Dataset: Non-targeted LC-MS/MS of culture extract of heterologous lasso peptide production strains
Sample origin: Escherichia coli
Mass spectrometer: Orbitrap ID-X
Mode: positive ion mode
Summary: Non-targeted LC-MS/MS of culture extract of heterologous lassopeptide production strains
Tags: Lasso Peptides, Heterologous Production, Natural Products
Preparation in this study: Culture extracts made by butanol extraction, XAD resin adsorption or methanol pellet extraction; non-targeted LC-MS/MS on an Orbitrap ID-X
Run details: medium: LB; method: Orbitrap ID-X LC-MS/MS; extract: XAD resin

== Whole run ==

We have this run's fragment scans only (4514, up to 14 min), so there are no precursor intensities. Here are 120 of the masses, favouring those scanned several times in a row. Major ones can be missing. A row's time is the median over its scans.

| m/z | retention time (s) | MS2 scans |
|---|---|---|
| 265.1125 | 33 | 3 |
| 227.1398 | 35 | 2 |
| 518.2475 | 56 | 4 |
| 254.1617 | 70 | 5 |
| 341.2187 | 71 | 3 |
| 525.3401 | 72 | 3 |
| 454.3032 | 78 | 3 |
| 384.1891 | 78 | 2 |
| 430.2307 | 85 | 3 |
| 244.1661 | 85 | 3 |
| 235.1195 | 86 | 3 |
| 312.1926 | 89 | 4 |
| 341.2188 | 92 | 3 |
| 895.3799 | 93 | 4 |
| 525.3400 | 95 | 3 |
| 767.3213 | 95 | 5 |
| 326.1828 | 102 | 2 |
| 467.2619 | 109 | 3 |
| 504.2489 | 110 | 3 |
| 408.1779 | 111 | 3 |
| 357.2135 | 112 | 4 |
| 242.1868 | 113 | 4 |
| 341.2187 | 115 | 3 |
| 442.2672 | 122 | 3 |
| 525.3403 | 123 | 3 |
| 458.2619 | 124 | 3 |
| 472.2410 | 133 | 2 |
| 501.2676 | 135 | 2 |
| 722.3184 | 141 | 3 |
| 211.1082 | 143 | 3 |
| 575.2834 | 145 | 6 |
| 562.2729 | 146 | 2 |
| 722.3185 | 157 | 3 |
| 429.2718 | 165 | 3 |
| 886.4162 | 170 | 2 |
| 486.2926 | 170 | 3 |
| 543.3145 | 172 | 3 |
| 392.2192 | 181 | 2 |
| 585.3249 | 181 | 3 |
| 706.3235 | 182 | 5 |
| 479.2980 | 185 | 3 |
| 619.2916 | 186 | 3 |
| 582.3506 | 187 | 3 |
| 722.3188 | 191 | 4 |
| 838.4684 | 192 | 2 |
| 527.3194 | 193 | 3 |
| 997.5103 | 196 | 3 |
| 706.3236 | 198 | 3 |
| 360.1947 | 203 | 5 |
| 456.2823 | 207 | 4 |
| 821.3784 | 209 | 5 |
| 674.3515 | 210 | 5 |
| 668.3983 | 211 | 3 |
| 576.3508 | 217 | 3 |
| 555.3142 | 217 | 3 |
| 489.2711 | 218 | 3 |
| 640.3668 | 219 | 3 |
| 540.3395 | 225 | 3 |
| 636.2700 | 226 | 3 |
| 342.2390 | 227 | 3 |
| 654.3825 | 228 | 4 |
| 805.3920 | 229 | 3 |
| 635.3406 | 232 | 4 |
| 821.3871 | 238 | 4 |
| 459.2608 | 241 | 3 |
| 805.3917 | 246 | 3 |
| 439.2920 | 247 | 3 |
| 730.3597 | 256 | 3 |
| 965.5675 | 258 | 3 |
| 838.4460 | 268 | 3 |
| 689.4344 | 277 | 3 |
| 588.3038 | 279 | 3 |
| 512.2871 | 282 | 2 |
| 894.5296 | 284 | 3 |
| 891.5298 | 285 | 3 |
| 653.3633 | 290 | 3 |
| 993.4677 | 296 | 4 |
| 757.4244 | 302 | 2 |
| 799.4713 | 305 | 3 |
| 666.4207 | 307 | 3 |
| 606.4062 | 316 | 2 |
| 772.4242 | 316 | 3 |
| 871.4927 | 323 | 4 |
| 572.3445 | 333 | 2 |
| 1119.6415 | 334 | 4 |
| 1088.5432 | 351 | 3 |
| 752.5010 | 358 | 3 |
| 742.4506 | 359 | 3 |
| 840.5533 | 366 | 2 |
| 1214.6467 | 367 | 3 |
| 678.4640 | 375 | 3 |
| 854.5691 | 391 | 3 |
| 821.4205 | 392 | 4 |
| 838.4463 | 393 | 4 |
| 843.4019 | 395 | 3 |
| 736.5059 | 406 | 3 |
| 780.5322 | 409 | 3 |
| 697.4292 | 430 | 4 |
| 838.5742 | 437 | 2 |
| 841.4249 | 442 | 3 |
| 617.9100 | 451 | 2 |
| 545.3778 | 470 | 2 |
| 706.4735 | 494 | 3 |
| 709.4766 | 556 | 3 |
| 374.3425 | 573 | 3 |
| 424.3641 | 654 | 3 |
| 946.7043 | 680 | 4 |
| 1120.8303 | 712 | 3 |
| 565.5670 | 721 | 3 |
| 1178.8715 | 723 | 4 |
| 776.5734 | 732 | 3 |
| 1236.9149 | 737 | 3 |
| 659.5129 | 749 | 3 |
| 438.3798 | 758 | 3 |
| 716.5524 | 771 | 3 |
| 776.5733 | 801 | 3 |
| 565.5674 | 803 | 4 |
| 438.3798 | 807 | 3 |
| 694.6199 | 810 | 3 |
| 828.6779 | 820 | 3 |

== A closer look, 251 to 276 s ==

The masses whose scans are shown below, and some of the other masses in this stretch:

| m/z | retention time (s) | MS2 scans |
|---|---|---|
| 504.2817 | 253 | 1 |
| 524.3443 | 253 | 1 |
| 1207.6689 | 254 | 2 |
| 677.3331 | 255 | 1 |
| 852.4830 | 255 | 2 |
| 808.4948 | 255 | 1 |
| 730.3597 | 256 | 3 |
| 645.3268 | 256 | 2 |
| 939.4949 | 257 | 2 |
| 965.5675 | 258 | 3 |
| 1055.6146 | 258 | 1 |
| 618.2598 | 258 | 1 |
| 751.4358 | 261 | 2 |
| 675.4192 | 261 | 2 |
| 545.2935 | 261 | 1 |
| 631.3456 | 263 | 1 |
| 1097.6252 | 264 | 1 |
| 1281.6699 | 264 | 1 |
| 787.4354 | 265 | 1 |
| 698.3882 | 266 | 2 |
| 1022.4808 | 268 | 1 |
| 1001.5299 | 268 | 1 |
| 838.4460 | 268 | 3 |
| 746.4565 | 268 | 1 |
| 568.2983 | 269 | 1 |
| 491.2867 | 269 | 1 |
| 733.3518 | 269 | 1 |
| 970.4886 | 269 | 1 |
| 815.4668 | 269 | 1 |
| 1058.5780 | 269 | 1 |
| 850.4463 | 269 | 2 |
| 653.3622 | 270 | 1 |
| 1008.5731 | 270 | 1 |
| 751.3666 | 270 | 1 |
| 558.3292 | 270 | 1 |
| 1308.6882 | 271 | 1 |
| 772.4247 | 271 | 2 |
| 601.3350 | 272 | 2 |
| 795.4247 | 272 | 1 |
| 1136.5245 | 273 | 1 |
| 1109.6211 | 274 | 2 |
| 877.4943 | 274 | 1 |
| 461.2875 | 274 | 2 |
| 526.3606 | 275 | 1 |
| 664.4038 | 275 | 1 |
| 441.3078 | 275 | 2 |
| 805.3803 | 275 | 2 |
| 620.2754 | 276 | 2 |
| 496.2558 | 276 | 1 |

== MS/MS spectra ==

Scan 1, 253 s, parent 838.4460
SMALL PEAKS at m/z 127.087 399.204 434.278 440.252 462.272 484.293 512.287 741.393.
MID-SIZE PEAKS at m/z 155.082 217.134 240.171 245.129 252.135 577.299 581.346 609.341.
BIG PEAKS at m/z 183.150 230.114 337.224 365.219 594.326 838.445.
[M+H]+ of C41H59N9O10; a weak lead is CCC(C)C(NC(=O)C1CCCN1C(=O)CNC(=O)C1CCCN1C(=O)C(Cc1ccccc1)NC(=O)C1CCCN1)C(=O)N1CCCC1C(=O)NC(CC(N)=O)C(=O)O or something close to it. Class: Peptidomimetics.
Annotated peaks: 127.087 = C6H11N2O+ | 155.082 = C7H11N2O2+ | 183.150 = C10H19N2O+ | 217.134 = C13H17N2O+ | 240.171 = C12H22N3O2+ | 245.129 = C14H17N2O2+ | 252.135 = C12H18N3O3+ | 337.224 = C17H29N4O3+ | 741.393 = C36H53N8O9+ (loss of C5H7NO) | 838.445 = C41H60N9O10+ precursor

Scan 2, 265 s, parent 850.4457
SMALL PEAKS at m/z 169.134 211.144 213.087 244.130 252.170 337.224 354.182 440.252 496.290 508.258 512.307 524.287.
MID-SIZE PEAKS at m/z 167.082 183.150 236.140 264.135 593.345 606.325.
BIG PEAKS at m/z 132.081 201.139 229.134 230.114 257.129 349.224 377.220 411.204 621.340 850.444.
Ion formula probably C42H60N9O10+.
Annotated peaks: 132.081 = C9H10N+ | 167.082 = C8H11N2O2+ | 169.134 = C9H17N2O+ | 183.150 = C10H19N2O+ | 201.139 = C13H17N2+ | 211.144 = C11H19N2O2+ | 213.087 = C9H13N2O4+ | 229.134 = C14H17N2O+ | 236.140 = C12H18N3O2+ | 252.170 = C13H22N3O2+ | 257.129 = C15H17N2O2+ | 264.135 = C13H18N3O3+ | 354.182 = C20H24N3O3+ | 850.444 = C42H60N9O10+ precursor

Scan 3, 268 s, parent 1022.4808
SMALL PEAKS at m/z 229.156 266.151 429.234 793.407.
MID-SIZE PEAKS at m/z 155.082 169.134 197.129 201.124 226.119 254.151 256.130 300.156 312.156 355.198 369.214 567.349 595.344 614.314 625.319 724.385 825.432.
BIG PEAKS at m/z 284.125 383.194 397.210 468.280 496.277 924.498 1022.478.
Small ions: 169.134 C9H17N2O+, 155.082 C7H11N2O2+. No formula scored well. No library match.

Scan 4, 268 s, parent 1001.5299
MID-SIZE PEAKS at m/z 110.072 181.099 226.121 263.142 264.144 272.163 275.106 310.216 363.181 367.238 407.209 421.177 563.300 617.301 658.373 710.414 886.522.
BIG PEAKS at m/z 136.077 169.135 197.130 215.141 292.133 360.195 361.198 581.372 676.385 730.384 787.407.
Likely formula C47H72N10O14 ([M+H]+, ion C47H73N10O14+).
Candidates for C47H72N10O14 [M+H]+, with the chance of each: CC(C)CC(NC(=O)C(NC(=O)C1CCCN1C(=O)C(CCC(=O)O)NC(=O)C(CCC(N)=O)NC(=O)C(N)Cc1ccc(O)cc1)C(C)C)C(=O)NCC(=O)N1CCCC1C(=O)NC(C(=O)O)C(C)C (0.37) | none of these (0.63)
Annotated peaks: 110.072 = C5H8N3+ | 136.077 = C8H10NO+ | 215.141 = C13H17N3+• | 310.216 = C21H28NO+ | 367.238 = C23H31N2O2+

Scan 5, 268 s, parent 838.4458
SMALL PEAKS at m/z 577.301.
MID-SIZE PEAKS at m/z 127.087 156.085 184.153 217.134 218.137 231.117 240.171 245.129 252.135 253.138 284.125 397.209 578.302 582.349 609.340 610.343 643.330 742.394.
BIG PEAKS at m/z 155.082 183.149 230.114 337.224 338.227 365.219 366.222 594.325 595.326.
Likely formula C41H59N9O10 ([M+H]+, ion C41H60N9O10+). A better scan would help confirm this.
Annotated peaks: 127.087 = C6H11N2O+ | 155.082 = C7H11N2O2+ | 183.149 = C10H19N2O+ | 217.134 = C13H17N2O+ | 230.114 = C9H16N3O4+ | 240.171 = C12H22N3O2+ | 245.129 = C14H17N2O2+ | 252.135 = C12H18N3O3+ | 337.224 = C17H29N4O3+ | 338.227 = C10H28N9O4+ | 594.325 = C27H44N7O8+ | 610.343 = C29H48N5O9+ | 742.394 = C40H52N7O7+

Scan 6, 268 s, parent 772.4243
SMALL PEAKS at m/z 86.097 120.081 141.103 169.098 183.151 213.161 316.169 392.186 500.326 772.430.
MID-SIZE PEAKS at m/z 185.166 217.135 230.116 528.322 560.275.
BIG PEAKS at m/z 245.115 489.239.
Likely formula C38H57N7O10 ([M+H]+, ion C38H58N7O10+).
Annotated peaks: 86.097 = C5H12N+ | 120.081 = C8H10N+ | 141.103 = C7H13N2O+ | 230.116 = C10H12N7+ | 245.115 = C11H13N6O+ | 316.169 = C22H22NO+ | 489.239 = C29H33N2O5+ | 500.326 = C32H42N3O2+ | 772.430 = C38H58N7O10+ precursor

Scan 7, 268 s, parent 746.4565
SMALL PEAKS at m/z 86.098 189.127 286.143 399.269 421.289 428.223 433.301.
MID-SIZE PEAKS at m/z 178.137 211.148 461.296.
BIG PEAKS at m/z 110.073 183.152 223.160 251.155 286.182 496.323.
Ion formula probably C36H60N9O8+.
Annotated peaks: 189.127 = C13H17O+ | 211.148 = C16H19+ | 251.155 = C17H19N2+ | 428.223 = C12H30N9O8+ | 433.301 = C20H41N4O6+

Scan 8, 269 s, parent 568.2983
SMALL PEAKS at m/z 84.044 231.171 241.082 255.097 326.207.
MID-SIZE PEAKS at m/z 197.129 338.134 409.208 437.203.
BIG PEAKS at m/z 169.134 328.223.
Likely formula C26H41N5O9 ([M+H]+, ion C26H42N5O9+).
Candidates for C26H41N5O9 [M+H]+, with the chance of each: CC(C)CC(NC(=O)C(NC(=O)C1CCCN1C(=O)C(CCC(=O)O)NC(=O)C1CCC(=O)N1)C(C)C)C(=O)O (in silico) (0.08) | CCC(C)C(NC(=O)C(NC(=O)C1CCCN1C(=O)C(CCC(=O)O)NC(=O)C1CCC(=O)N1)C(C)C)C(=O)O (in silico) (0.03) | none of these (0.89)
Annotated peaks: 84.044 = C4H6NO+ | 169.134 = C9H17N2O+ | 197.129 = C10H17N2O2+ | 231.171 = C11H23N2O3+ | 241.082 = C10H13N2O5+ | 255.097 = C11H15N2O5+ | 326.207 = C16H28N3O4+ | 328.223 = C16H30N3O4+ | 338.134 = C15H20N3O6+ | 409.208 = C19H29N4O6+ | 437.203 = C20H29N4O7+

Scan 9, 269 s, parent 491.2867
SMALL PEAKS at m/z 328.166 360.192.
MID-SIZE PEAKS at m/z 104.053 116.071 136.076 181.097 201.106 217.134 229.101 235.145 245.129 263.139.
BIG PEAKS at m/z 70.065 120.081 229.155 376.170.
Likely formula C25H38N4O6 ([M+H]+, ion C25H39N4O6+).
Annotated peaks: 70.065 = C4H8N+ | 116.071 = C5H10NO2+ | 120.081 = C8H10N+ | 136.076 = C8H10NO+ | 181.097 = C9H13N2O2+ | 217.134 = C13H17N2O+ | 229.101 = C18H13+ | 229.155 = C11H21N2O3+ | 235.145 = C13H19N2O2+ | 245.129 = C14H17N2O2+ | 263.139 = C14H19N2O3+ | 328.166 = C18H22N3O3+ | 360.192 = C19H26N3O4+

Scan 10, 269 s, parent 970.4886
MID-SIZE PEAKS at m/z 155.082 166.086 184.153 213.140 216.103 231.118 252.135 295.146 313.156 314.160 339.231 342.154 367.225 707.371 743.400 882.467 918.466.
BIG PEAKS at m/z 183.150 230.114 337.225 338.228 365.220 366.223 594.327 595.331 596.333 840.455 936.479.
Small ions: 155.082 C7H11N2O2+. No formula scored well. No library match.

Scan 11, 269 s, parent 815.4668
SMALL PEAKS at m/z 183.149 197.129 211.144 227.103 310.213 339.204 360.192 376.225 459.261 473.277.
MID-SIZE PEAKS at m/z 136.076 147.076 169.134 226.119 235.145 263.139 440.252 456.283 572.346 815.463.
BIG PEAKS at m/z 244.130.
Small ions: 169.134 C9H17N2O+, 147.076 C5H11N2O3+, 136.076 C8H10NO+. No formula scored well. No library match.

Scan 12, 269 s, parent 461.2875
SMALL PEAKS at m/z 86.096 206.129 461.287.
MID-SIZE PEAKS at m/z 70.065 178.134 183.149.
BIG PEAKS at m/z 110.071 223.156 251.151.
Small ions: 110.071 C5H8N3+, 86.096 C5H12N+, 70.065 C4H8N+. Candidate ion formulas, none certain: C23H37N6O4+ 0.12. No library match.

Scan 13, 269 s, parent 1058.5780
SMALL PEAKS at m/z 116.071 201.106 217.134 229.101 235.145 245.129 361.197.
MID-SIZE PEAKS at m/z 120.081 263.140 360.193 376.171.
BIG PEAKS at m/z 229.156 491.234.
Small ions: 120.081 C8H10N+, 116.071 C5H10NO2+. No formula scored well. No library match.

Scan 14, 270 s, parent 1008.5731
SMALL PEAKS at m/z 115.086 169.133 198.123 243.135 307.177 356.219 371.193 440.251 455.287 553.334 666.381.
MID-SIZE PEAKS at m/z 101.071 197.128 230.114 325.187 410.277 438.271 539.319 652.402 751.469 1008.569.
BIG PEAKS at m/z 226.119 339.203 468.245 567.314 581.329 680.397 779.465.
[M+H]+ of C46H77N11O14; a weak lead is CCC(C)C(NC(=O)C(CCC(=O)O)NC(=O)C(CC(C)C)NC(=O)C(CCC(N)=O)NC(=O)C1CCCN1C(=O)C(N)C(C)C)C(=O)NC(C(=O)N1CCCC1C(=O)NC(CC(N)=O)C(=O)O)C(C)C or something close to it. Class: Peptidomimetics.
Candidates for C46H77N11O14 [M+H]+, with the chance of each: CCC(C)C(NC(=O)C(CCC(=O)O)NC(=O)C(CC(C)C)NC(=O)C(CCC(N)=O)NC(=O)C1CCCN1C(=O)C(N)C(C)C)C(=O)NC(C(=O)N1CCCC1C(=O)NC(CC(N)=O)C(=O)O)C(C)C (0.18) | none of these (0.82)
Annotated peaks: 101.071 = C4H9N2O+ | 115.086 = C5H11N2O+ | 169.133 = C9H17N2O+ | 197.128 = C10H17N2O2+ | 198.123 = C9H16N3O2+ | 226.119 = C10H16N3O3+ | 230.114 = C9H16N3O4+ | 243.135 = C12H15N6+ | 1008.569 = C46H78N11O14+ precursor

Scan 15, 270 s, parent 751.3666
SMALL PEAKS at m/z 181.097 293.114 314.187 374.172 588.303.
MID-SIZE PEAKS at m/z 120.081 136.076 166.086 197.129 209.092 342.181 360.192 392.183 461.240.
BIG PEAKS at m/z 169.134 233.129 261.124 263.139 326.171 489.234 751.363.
[M+H]+ of C38H50N6O10; a weak lead is CC(C)C(NC(=O)C1CCCN1C(=O)C(N)Cc1ccc(O)cc1)C(=O)NC(CCC(=O)O)C(=O)N1CCCC1C(=O)NC(Cc1ccccc1)C(=O)O or something close to it.
Annotated peaks: 120.081 = C8H10N+ | 136.076 = C8H10NO+ | 166.086 = C9H12NO2+ | 169.134 = C9H17N2O+ | 181.097 = C9H13N2O2+ | 197.129 = C10H17N2O2+ | 209.092 = C10H13N2O3+ | 233.129 = C13H17N2O2+ | 261.124 = C14H17N2O3+ | 263.139 = C14H19N2O3+ | 314.187 = C18H24N3O2+ | 326.171 = C15H24N3O5+ | 342.181 = C19H24N3O3+ | 360.192 = C19H26N3O4+ | 374.172 = C19H24N3O5+ | 392.183 = C19H26N3O6+ | 489.234 = C24H33N4O7+ | 588.303 = C29H42N5O8+ | 751.363 = C38H51N6O10+ precursor

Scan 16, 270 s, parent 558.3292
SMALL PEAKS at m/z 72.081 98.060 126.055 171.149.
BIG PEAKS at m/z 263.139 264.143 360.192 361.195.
Likely CC(C)C(N)C(=O)NC(C(=O)N1CCCC1C(=O)N1CCCC1C(=O)NC(Cc1ccccc1)C(=O)O)C(C)C or a close isomer (C29H43N5O6, [M+H]+). Class: Polypeptides.
Annotated peaks: 72.081 = C4H10N+ | 98.060 = C5H8NO+ | 126.055 = C6H8NO2+ | 171.149 = C9H19N2O+ | 263.139 = C14H19N2O3+ | 360.192 = C19H26N3O4+ | 361.195 = C14H27N5O6+•

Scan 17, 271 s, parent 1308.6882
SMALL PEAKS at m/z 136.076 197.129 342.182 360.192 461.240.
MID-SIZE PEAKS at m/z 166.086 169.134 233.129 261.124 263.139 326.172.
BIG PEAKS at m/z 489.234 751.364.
Small ions: 169.134 C9H17N2O+, 136.076 C8H10NO+. No formula scored well. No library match.

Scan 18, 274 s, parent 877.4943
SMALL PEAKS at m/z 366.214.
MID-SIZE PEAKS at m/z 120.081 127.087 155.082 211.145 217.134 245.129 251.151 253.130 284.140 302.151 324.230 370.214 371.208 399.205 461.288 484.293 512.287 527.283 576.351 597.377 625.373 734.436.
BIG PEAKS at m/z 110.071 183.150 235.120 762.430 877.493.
Small ions: 155.082 C7H11N2O2+, 127.087 C6H11N2O+, 120.081 C8H10N+, 110.071 C5H8N3+. No formula scored well. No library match.

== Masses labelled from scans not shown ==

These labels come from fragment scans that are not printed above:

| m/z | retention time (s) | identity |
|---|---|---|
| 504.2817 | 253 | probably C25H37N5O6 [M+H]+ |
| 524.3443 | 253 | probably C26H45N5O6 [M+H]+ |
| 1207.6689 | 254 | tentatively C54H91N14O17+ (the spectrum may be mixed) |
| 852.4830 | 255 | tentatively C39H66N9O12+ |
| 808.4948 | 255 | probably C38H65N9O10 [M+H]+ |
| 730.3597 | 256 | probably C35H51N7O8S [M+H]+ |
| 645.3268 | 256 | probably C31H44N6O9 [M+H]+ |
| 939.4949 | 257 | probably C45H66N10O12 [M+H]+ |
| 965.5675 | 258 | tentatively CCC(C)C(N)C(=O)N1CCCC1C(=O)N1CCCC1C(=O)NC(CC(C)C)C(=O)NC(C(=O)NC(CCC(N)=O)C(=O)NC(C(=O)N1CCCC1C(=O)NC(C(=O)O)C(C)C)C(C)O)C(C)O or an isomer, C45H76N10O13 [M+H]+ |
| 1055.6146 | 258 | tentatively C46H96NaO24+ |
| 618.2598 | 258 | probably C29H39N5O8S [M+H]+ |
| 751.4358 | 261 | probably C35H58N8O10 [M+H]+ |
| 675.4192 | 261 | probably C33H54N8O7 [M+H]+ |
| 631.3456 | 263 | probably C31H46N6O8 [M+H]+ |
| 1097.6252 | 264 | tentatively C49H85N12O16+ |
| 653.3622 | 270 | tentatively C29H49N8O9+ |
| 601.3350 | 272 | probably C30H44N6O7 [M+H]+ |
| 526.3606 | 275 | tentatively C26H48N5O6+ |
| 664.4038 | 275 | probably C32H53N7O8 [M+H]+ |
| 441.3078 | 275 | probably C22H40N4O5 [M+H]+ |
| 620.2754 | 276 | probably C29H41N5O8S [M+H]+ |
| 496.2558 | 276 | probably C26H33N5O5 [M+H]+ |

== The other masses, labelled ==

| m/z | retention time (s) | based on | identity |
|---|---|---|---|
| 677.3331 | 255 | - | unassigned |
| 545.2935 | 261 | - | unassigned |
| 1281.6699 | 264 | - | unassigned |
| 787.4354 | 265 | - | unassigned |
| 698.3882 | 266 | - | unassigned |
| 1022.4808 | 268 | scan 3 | unassigned |
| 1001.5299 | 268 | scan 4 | probably C47H72N10O14 [M+H]+ |
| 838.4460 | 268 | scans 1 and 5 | tentatively CCC(C)C(NC(=O)C1CCCN1C(=O)CNC(=O)C1CCCN1C(=O)C(Cc1ccccc1)NC(=O)C1CCCN1)C(=O)N1CCCC1C(=O)NC(CC(N)=O)C(=O)O or an isomer, C41H59N9O10 [M+H]+ |
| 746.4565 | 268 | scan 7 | tentatively C36H60N9O8+ |
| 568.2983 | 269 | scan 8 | probably C26H41N5O9 [M+H]+ |
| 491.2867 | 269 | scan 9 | probably C25H38N4O6 [M+H]+ |
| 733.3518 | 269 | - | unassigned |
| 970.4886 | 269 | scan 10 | unassigned |
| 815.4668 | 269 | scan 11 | unassigned |
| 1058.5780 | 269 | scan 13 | unassigned |
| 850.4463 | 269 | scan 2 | tentatively C42H60N9O10+ |
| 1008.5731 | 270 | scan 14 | tentatively CCC(C)C(NC(=O)C(CCC(=O)O)NC(=O)C(CC(C)C)NC(=O)C(CCC(N)=O)NC(=O)C1CCCN1C(=O)C(N)C(C)C)C(=O)NC(C(=O)N1CCCC1C(=O)NC(CC(N)=O)C(=O)O)C(C)C or an isomer, C46H77N11O14 [M+H]+ |
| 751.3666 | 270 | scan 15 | tentatively CC(C)C(NC(=O)C1CCCN1C(=O)C(N)Cc1ccc(O)cc1)C(=O)NC(CCC(=O)O)C(=O)N1CCCC1C(=O)NC(Cc1ccccc1)C(=O)O or an isomer, C38H50N6O10 [M+H]+ |
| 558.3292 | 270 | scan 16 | likely CC(C)C(N)C(=O)NC(C(=O)N1CCCC1C(=O)N1CCCC1C(=O)NC(Cc1ccccc1)C(=O)O)C(C)C or an isomer, C29H43N5O6 [M+H]+ |
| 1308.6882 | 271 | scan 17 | unassigned |
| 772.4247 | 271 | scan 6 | probably C38H57N7O10 [M+H]+ |
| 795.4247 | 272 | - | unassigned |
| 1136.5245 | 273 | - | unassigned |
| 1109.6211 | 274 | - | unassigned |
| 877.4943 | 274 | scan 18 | unassigned |
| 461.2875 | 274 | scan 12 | unassigned |
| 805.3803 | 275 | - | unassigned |